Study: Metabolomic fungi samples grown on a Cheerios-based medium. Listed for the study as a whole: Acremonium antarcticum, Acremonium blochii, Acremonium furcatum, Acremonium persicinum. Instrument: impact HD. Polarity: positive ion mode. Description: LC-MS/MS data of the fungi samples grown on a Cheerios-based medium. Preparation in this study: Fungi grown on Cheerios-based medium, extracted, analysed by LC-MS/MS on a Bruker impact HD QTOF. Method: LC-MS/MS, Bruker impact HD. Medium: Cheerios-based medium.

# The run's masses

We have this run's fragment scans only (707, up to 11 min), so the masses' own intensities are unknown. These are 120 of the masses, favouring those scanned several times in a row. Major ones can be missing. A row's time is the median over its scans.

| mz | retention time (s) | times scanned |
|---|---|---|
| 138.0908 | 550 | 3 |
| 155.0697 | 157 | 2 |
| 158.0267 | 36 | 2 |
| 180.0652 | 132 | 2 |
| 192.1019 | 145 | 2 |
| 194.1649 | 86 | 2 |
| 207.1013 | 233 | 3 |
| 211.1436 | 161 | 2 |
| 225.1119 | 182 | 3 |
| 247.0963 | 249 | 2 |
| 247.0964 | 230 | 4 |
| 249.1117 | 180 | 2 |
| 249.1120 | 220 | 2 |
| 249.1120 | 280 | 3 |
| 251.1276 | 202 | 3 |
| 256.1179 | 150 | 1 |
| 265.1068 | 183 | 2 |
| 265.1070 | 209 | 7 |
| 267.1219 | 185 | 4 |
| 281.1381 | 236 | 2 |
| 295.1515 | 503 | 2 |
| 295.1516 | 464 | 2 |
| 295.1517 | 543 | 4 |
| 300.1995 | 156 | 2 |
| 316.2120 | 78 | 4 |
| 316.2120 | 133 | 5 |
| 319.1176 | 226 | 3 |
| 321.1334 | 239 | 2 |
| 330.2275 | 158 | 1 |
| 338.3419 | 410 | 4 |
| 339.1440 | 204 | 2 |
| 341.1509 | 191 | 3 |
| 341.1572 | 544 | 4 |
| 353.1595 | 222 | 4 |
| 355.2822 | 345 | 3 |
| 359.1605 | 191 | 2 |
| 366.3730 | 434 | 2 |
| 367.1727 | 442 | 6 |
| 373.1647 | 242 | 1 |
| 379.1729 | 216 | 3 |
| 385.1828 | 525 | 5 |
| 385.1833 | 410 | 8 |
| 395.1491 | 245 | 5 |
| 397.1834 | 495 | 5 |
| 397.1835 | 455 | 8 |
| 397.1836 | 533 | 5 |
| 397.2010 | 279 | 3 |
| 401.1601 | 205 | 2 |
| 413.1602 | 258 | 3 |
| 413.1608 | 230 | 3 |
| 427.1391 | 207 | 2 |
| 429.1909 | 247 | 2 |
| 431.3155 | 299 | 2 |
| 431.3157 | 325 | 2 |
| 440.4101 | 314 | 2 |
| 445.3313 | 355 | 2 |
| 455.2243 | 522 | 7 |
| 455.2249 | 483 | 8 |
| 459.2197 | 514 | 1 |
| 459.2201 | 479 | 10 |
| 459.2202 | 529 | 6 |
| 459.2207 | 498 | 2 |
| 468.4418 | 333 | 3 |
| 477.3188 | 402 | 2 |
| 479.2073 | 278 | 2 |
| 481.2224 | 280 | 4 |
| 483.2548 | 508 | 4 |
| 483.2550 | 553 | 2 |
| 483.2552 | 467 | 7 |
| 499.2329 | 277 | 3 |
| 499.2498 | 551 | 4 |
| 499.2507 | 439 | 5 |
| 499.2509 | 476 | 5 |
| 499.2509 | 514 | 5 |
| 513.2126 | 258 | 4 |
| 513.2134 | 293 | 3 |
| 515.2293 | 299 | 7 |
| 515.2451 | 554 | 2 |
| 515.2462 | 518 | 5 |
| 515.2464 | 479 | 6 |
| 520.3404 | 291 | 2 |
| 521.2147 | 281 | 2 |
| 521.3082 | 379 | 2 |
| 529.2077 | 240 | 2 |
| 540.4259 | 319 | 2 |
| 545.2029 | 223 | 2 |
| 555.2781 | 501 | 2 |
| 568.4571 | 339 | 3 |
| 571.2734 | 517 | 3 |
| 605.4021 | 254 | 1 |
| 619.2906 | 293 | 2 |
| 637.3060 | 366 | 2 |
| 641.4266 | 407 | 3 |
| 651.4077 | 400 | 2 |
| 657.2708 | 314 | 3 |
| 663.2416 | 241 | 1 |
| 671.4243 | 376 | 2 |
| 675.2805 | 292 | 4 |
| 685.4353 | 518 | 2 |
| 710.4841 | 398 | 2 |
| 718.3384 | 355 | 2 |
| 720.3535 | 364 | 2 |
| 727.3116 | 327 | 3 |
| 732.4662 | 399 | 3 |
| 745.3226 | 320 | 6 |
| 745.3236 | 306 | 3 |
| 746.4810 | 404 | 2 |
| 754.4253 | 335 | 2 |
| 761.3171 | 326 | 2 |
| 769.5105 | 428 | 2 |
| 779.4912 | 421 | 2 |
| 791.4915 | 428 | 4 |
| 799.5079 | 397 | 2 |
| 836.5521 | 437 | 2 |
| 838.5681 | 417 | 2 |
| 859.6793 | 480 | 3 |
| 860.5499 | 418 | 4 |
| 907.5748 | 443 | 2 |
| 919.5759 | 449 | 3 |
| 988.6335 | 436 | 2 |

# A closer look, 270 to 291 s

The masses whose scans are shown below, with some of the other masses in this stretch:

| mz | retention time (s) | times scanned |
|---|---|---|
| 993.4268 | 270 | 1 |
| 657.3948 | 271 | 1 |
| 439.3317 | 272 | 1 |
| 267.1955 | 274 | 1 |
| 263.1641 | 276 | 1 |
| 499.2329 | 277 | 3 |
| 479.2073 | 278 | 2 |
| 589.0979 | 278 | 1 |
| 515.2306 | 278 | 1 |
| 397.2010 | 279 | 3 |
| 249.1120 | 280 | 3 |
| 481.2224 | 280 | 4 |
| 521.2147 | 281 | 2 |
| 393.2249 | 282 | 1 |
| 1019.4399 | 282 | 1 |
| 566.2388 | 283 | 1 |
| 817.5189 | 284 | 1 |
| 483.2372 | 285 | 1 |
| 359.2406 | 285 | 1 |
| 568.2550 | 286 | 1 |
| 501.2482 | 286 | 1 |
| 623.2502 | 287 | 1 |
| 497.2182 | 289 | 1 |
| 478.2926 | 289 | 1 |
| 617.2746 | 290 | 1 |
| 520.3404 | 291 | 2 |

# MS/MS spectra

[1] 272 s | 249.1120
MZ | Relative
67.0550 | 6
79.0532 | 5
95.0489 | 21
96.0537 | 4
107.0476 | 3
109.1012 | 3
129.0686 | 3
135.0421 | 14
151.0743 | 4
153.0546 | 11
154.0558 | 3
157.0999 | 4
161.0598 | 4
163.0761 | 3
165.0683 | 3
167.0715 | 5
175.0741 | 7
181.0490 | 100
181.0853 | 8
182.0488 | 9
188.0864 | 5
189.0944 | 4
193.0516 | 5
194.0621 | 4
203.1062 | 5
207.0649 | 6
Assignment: Ion formula C14H17O4+; adduct and structure open. Estimated probability 1.00.
Fragment ions: m/z 67.0550 C5H7+; m/z 79.0532 C6H7+; m/z 95.0489 C6H7O+; m/z 151.0743 C9H11O2+; m/z 153.0546 C8H9O3+; m/z 175.0741 C11H11O2+; m/z 181.0490 C9H9O4+; m/z 181.0853 C10H13O3+; m/z 203.1062 C13H15O2+; m/z 207.0649 C11H11O4+

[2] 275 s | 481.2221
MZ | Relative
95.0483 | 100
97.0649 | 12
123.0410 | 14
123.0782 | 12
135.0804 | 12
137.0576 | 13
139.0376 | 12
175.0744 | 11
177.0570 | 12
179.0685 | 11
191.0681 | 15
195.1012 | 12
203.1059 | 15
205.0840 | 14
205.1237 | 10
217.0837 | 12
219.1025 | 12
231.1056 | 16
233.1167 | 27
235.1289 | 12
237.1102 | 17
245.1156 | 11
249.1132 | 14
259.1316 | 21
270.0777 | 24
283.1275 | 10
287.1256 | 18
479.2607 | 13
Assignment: Ion formula C28H33O7+; adduct and structure open. A better scan would help confirm this. Estimated probability 0.98.
Fragment ions: m/z 95.0483 C6H7O+; m/z 97.0649 C6H9O+; m/z 135.0804 C9H11O+; m/z 139.0376 C7H7O3+; m/z 175.0744 C11H11O2+; m/z 195.1012 C11H15O3+; m/z 203.1059 C13H15O2+; m/z 233.1167 C14H17O3+; m/z 237.1102 C13H17O4+; m/z 245.1156 C15H17O3+; m/z 259.1316 C16H19O3+; m/z 287.1256 C17H19O4+

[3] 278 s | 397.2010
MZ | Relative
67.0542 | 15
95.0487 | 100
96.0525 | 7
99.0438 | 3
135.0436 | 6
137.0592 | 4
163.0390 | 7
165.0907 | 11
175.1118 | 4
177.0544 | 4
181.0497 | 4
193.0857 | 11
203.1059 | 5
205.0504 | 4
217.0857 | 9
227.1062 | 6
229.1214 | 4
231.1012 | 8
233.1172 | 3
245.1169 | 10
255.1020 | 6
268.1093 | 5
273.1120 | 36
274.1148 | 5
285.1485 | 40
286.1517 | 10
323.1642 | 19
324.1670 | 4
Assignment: Best ion formula, uncertain: C24H29O5+. Estimated probability 0.79.
Fragment ions: m/z 67.0542 C5H7+; m/z 95.0487 C6H7O+; m/z 135.0436 C8H7O2+; m/z 163.0390 C9H7O3+; m/z 165.0907 C10H13O2+; m/z 181.0497 C9H9O4+; m/z 193.0857 C11H13O3+; m/z 203.1059 C13H15O2+; m/z 217.0857 C13H13O3+; m/z 227.1062 C15H15O2+; m/z 231.1012 C14H15O3+; m/z 245.1169 C15H17O3+; m/z 255.1020 C16H15O3+; m/z 273.1120 C16H17O4+; m/z 285.1485 C18H21O3+; m/z 323.1642 C21H23O3+

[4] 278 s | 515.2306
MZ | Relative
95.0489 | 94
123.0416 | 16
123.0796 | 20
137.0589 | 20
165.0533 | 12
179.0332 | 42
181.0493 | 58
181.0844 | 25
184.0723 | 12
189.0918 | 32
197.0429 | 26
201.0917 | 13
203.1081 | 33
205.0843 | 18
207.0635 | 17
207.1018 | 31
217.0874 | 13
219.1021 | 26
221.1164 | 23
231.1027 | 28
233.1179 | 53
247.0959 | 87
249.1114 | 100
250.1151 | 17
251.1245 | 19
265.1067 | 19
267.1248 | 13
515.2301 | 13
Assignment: Best ion formula, uncertain: C28H35O9+. Estimated probability 0.81.
Ranked candidates for C28H34O9 [M+H]+: CC=CC=CC(O)=C1C(=O)C(C)=C(O)C2(C)OC3(O)C(C)(O)C(=O)C(C(=O)CCC=CC)=C(O)C3(C)C12 29%; other 71%
Fragment ions: m/z 95.0489 C6H7O+; m/z 165.0533 C9H9O3+; m/z 179.0332 C9H7O4+; m/z 181.0493 C9H9O4+; m/z 181.0844 C10H13O3+; m/z 197.0429 C9H9O5+; m/z 201.0917 C13H13O2+; m/z 205.0843 C12H13O3+; m/z 207.0635 C11H11O4+; m/z 207.1018 C12H15O3+; m/z 219.1021 C13H15O3+; m/z 221.1164 C13H17O3+; m/z 233.1179 C14H17O3+; m/z 247.0959 C14H15O4+; m/z 249.1114 C14H17O4+; m/z 265.1067 C14H17O5+; m/z 515.2301 C28H35O9+ (precursor)

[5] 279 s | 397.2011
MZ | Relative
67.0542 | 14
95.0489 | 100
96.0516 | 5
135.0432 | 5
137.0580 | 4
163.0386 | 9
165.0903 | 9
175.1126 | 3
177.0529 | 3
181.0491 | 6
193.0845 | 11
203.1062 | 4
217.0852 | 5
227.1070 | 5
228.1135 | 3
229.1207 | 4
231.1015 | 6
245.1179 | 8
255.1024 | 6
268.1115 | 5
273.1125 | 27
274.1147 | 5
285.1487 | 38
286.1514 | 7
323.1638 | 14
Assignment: Best ion formula, uncertain: C24H29O5+. Estimated probability 0.79.
Fragment ions: m/z 67.0542 C5H7+; m/z 95.0489 C6H7O+; m/z 135.0432 C8H7O2+; m/z 163.0386 C9H7O3+; m/z 165.0903 C10H13O2+; m/z 181.0491 C9H9O4+; m/z 193.0845 C11H13O3+; m/z 217.0852 C13H13O3+; m/z 227.1070 C15H15O2+; m/z 229.1207 C15H17O2+; m/z 231.1015 C14H15O3+; m/z 245.1179 C15H17O3+; m/z 255.1024 C16H15O3+; m/z 273.1125 C16H17O4+; m/z 285.1487 C18H21O3+; m/z 323.1638 C21H23O3+

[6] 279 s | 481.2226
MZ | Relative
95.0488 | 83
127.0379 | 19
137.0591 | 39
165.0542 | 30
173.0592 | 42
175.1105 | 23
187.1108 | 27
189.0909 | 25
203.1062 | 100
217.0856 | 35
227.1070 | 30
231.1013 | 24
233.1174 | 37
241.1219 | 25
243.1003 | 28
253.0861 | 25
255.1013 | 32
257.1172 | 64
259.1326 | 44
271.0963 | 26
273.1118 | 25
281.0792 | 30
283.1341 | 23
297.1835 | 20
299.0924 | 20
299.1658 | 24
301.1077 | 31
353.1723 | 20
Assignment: Ion formula C28H33O7+; adduct and structure open. Estimated probability 1.00.
Fragment ions: m/z 95.0488 C6H7O+; m/z 127.0379 C6H7O3+; m/z 165.0542 C9H9O3+; m/z 173.0592 C11H9O2+; m/z 175.1105 C12H15O+; m/z 187.1108 C13H15O+; m/z 189.0909 C12H13O2+; m/z 203.1062 C13H15O2+; m/z 217.0856 C13H13O3+; m/z 227.1070 C15H15O2+; m/z 231.1013 C14H15O3+; m/z 233.1174 C14H17O3+; m/z 241.1219 C16H17O2+; m/z 243.1003 C15H15O3+; m/z 253.0861 C16H13O3+; m/z 255.1013 C16H15O3+; m/z 257.1172 C16H17O3+; m/z 259.1326 C16H19O3+; m/z 271.0963 C16H15O4+; m/z 273.1118 C16H17O4+; m/z 281.0792 C17H13O4+; m/z 297.1835 C20H25O2+; m/z 299.0924 C17H15O5+; m/z 301.1077 C17H17O5+; m/z 353.1723 C22H25O4+

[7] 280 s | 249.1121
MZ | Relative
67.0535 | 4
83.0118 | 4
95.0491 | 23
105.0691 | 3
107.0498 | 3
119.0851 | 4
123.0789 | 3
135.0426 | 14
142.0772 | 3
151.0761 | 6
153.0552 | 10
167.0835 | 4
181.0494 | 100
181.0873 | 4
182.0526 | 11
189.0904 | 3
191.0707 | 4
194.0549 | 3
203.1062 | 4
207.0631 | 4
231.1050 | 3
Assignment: Ion formula C14H17O4+; adduct and structure open. Possibly formed in the source. Estimated probability 1.00.
Fragment ions: m/z 67.0535 C5H7+; m/z 95.0491 C6H7O+; m/z 153.0552 C8H9O3+; m/z 181.0494 C9H9O4+; m/z 191.0707 C11H11O3+; m/z 203.1062 C13H15O2+

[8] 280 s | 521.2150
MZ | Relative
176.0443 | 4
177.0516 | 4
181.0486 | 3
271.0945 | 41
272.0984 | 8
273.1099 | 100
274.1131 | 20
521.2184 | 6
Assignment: Likely formula C28H34O8 ([M+Na]+, ion C28H34NaO8+). Estimated probability 0.98.
Ranked candidates for C28H34O8 [M+Na]+: CC=CC=CC(O)=C1CC(C)(O)C2(O)OC3(C)C(O)=C(C)C(=O)C(=C(O)C=CC=CC)C3C2(C)C1=O 6%; CC=CC=CC(O)=C1C(=O)C(C)=C(O)C2(C)OC3(O)C(C)(O)CC4=C(OC(C=CC)CC4=O)C3(C)C12 4%; Bisvertinoquinol, CC=CC=CC(O)=C1C(=O)C2(C)C(=O)C(C)(O)C1C1C(C)(O)C(O)=C(C)C(=O)C12C(=O)CCC=CC 4%; other 86%
Fragment ions: m/z 177.0516 C8H10NaO3+; m/z 521.2184 C28H34NaO8+ (precursor)

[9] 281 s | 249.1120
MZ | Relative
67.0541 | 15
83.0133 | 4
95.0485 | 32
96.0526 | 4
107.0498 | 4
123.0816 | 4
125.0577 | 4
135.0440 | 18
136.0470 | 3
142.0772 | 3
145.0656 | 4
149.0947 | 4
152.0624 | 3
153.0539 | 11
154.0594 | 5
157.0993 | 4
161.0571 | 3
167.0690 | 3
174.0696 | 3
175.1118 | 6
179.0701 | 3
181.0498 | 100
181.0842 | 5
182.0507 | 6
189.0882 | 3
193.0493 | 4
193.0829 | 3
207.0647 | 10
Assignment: Ion formula C14H17O4+; adduct and structure open. Possibly formed in the source. Estimated probability 1.00.
Fragment ions: m/z 67.0541 C5H7+; m/z 83.0133 C4H3O2+; m/z 95.0485 C6H7O+; m/z 107.0498 C7H7O+; m/z 135.0440 C8H7O2+; m/z 153.0539 C8H9O3+; m/z 175.1118 C12H15O+; m/z 181.0498 C9H9O4+; m/z 193.0493 C10H9O4+; m/z 207.0647 C11H11O4+

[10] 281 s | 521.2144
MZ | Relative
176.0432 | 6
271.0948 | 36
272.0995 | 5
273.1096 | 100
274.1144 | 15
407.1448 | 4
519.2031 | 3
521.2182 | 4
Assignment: Likely formula C28H34O8 ([M+Na]+, ion C28H34NaO8+). Estimated probability 0.97.
Ranked candidates for C28H34O8 [M+Na]+: CC=CC=CC(O)=C1CC(C)(O)C2(O)OC3(C)C(O)=C(C)C(=O)C(=C(O)C=CC=CC)C3C2(C)C1=O 6%; CC=CC=CC(O)=C1C(=O)C(C)=C(O)C2(C)OC3(O)C(C)(O)CC4=C(OC(C=CC)CC4=O)C3(C)C12 4%; Bisvertinoquinol, CC=CC=CC(O)=C1C(=O)C2(C)C(=O)C(C)(O)C1C1C(C)(O)C(O)=C(C)C(=O)C12C(=O)CCC=CC 4%; other 86%
Fragment ions: m/z 273.1096 C14H18NaO4+; m/z 521.2182 C28H34NaO8+ (precursor)

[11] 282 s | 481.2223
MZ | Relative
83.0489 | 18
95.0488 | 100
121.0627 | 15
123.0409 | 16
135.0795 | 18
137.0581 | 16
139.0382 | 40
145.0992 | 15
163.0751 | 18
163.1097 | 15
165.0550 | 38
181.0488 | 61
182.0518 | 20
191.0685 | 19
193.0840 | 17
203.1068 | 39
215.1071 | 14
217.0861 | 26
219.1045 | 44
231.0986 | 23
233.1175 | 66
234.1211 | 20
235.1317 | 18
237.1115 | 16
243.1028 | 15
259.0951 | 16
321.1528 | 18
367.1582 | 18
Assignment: Ion formula C28H33O7+; adduct and structure open. A better scan would help confirm this. Estimated probability 0.98.
Fragment ions: m/z 83.0489 C5H7O+; m/z 95.0488 C6H7O+; m/z 135.0795 C9H11O+; m/z 139.0382 C7H7O3+; m/z 163.0751 C10H11O2+; m/z 165.0550 C9H9O3+; m/z 181.0488 C9H9O4+; m/z 203.1068 C13H15O2+; m/z 215.1071 C14H15O2+; m/z 217.0861 C13H13O3+; m/z 233.1175 C14H17O3+; m/z 235.1317 C14H19O3+; m/z 237.1115 C13H17O4+; m/z 259.0951 C15H15O4+

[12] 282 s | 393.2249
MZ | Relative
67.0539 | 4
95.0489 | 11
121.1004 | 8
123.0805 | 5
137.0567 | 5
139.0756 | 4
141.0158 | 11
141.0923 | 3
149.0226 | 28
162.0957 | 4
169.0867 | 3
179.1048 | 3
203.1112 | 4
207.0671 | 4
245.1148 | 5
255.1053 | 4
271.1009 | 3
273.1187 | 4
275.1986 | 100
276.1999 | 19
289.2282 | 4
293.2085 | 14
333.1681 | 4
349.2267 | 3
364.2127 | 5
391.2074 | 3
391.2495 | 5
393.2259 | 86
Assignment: Best ion formula, uncertain: C20H34NaO6+. Estimated probability 0.88.
Fragment ions: m/z 95.0489 C6H7O+; m/z 121.1004 C9H13+; m/z 141.0158 C4H6NaO4+; m/z 149.0226 C8H5O3+; m/z 245.1148 C13H18NaO3+; m/z 293.2085 C16H30NaO3+; m/z 333.1681 C17H26NaO5+; m/z 393.2259 C20H34NaO6+ (precursor)

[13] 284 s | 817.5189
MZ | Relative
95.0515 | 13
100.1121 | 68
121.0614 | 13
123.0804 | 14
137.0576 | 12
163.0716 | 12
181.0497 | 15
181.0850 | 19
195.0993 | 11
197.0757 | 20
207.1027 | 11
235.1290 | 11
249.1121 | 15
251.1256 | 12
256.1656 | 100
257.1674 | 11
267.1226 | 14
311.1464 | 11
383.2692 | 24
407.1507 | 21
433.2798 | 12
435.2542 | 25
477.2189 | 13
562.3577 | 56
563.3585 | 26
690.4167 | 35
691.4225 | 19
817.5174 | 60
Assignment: Fragments with one fitting formula: 100.1121 C6H14N+.

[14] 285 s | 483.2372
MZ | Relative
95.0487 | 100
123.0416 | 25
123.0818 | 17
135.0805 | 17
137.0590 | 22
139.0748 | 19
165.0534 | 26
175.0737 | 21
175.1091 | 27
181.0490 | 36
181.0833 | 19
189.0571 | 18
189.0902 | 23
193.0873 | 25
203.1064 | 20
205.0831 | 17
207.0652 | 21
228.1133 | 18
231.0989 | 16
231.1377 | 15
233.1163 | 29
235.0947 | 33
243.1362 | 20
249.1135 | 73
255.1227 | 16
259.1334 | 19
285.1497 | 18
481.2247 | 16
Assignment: Fragments with one fitting formula: 135.0805 C9H11O+.

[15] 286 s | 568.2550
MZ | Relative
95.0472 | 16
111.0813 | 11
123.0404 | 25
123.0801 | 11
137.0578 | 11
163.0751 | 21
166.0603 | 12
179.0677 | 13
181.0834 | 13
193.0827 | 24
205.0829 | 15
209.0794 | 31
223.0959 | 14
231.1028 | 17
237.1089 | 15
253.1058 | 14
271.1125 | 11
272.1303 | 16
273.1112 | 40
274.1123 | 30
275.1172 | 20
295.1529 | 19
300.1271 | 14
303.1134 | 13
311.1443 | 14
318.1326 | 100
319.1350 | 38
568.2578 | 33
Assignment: Tentative formulas, best first: C26H43NNaO9S+ 0.11.

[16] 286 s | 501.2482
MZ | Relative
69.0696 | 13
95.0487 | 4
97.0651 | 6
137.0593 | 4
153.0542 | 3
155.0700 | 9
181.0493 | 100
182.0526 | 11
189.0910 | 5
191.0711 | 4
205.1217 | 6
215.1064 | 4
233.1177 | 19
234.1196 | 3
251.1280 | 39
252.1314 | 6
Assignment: Ion formula C28H37O8+; adduct and structure open. Estimated probability 0.96.
Ranked candidates: Sohirnone C, CC=CCCC(=O)c1c(C)c(O)c(O)c(C)c1O as [2M+H]+ 8%; 10,11,16,17-tetrahydrobislongiquinolide, CC=CCCC(=O)C1=C(O)C2(C)C(=O)C(C)(O)C1C(C1(C)OC(=O)C(C)=C1O)C2C(=O)CCC=CC as [M+H]+ 4%; other 88%
Fragment ions: m/z 69.0696 C5H9+; m/z 95.0487 C6H7O+; m/z 97.0651 C6H9O+; m/z 155.0700 C8H11O3+; m/z 181.0493 C9H9O4+; m/z 189.0910 C12H13O2+; m/z 205.1217 C13H17O2+; m/z 215.1064 C14H15O2+; m/z 233.1177 C14H17O3+; m/z 251.1280 C14H19O4+

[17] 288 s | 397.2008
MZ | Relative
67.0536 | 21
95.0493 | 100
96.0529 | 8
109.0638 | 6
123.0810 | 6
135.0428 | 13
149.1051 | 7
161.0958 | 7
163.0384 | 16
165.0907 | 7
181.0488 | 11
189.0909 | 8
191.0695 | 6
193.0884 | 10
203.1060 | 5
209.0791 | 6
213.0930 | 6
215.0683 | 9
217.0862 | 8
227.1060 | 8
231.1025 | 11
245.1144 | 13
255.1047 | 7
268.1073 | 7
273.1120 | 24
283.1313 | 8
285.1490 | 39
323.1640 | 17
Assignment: Best ion formula, uncertain: C24H29O5+. Estimated probability 0.79.
Ranked candidates: CC=CC=CC(=O)CC1=C(C)C(=O)C2(C)OC(=O)C1(C)C2CC(=O)C=CC=CC as [M+H]+ 12%; CC=CC=CC(O)=C1C(=O)C(C)=C(O)C2(C)OC3(O)C(C)C(C)=C(C)C(=O)C3(C)C12 as [M+H-H2O]+ (in silico) 3%; other 85%
Fragment ions: m/z 67.0536 C5H7+; m/z 95.0493 C6H7O+; m/z 109.0638 C7H9O+; m/z 135.0428 C8H7O2+; m/z 161.0958 C11H13O+; m/z 163.0384 C9H7O3+; m/z 165.0907 C10H13O2+; m/z 181.0488 C9H9O4+; m/z 189.0909 C12H13O2+; m/z 191.0695 C11H11O3+; m/z 203.1060 C13H15O2+; m/z 209.0791 C11H13O4+; m/z 217.0862 C13H13O3+; m/z 227.1060 C15H15O2+; m/z 273.1120 C16H17O4+; m/z 283.1313 C18H19O3+; m/z 285.1490 C18H21O3+; m/z 323.1640 C21H23O3+

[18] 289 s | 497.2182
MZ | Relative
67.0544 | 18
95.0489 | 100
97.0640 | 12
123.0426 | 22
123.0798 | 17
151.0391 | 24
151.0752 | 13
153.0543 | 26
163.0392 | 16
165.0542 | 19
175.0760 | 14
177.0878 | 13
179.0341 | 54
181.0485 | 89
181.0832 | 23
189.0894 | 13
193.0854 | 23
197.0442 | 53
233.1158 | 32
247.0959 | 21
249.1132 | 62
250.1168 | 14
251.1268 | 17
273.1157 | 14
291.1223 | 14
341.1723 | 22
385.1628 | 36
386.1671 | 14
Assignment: Best ion formula, uncertain: C28H33O8+. Estimated probability 0.57.
Fragment ions: m/z 67.0544 C5H7+; m/z 95.0489 C6H7O+; m/z 97.0640 C6H9O+; m/z 151.0391 C8H7O3+; m/z 151.0752 C9H11O2+; m/z 153.0543 C8H9O3+; m/z 163.0392 C9H7O3+; m/z 165.0542 C9H9O3+; m/z 179.0341 C9H7O4+; m/z 181.0485 C9H9O4+; m/z 193.0854 C11H13O3+; m/z 197.0442 C9H9O5+; m/z 233.1158 C14H17O3+; m/z 247.0959 C14H15O4+; m/z 251.1268 C14H19O4+; m/z 291.1223 C16H19O5+; m/z 341.1723 C21H25O4+; m/z 385.1628 C22H25O6+

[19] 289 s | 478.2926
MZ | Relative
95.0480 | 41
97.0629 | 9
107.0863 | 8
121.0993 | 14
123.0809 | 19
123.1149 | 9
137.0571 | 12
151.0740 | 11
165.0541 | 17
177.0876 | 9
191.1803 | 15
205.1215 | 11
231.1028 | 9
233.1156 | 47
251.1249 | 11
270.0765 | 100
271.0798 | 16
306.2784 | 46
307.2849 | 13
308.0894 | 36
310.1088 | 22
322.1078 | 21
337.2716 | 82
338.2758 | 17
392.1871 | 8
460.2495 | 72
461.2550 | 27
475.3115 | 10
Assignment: Level 3: LPE 18:2 | C23H44NO7P | [M+H]+. Double-bond position and branching are not determined.
Fragment ions: m/z 95.0480 C6H7O+; m/z 165.0541 C9H9O3+; m/z 205.1215 C13H17O2+; m/z 233.1156 C14H17O3+; m/z 306.2784 C20H36NO+; m/z 308.0894 C11H19NO7P+; m/z 337.2716 C21H37O3+

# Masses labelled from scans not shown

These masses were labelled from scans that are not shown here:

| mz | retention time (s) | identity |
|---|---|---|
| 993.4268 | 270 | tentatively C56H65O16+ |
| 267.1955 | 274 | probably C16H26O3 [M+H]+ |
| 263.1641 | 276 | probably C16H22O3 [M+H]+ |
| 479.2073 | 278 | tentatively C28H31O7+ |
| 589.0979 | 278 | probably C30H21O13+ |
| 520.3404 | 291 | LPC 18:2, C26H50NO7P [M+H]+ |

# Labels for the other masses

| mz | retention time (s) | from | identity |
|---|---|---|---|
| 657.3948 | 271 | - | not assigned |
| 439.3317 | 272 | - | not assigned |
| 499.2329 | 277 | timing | probably [M+H]+ of the molecule that gives 521.2147 (C28H34O8) |
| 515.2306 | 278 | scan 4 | tentatively C28H35O9+ |
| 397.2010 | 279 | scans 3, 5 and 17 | tentatively C24H29O5+ |
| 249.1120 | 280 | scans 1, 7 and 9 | C14H17O4+ |
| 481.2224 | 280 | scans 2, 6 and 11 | probably C28H33O7+ |
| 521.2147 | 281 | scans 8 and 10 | probably C28H34O8 [M+Na]+ |
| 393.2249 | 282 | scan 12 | tentatively C20H34NaO6+ |
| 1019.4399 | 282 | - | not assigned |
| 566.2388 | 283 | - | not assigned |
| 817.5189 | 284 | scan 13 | not assigned |
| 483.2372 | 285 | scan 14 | not assigned |
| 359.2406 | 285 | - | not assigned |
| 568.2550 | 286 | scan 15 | not assigned |
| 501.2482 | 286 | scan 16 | C28H37O8+ |
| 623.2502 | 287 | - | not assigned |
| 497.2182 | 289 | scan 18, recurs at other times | tentatively C28H33O8+ (perhaps background, or a peak's tail) |
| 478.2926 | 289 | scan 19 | LPE 18:2, C23H44NO7P [M+H]+ |
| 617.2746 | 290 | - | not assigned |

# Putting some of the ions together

- At 281 s, 2 masses probably come from one molecule, C28H34O8: 521.2147 [M+Na]+ and 499.2329 [M+H]+.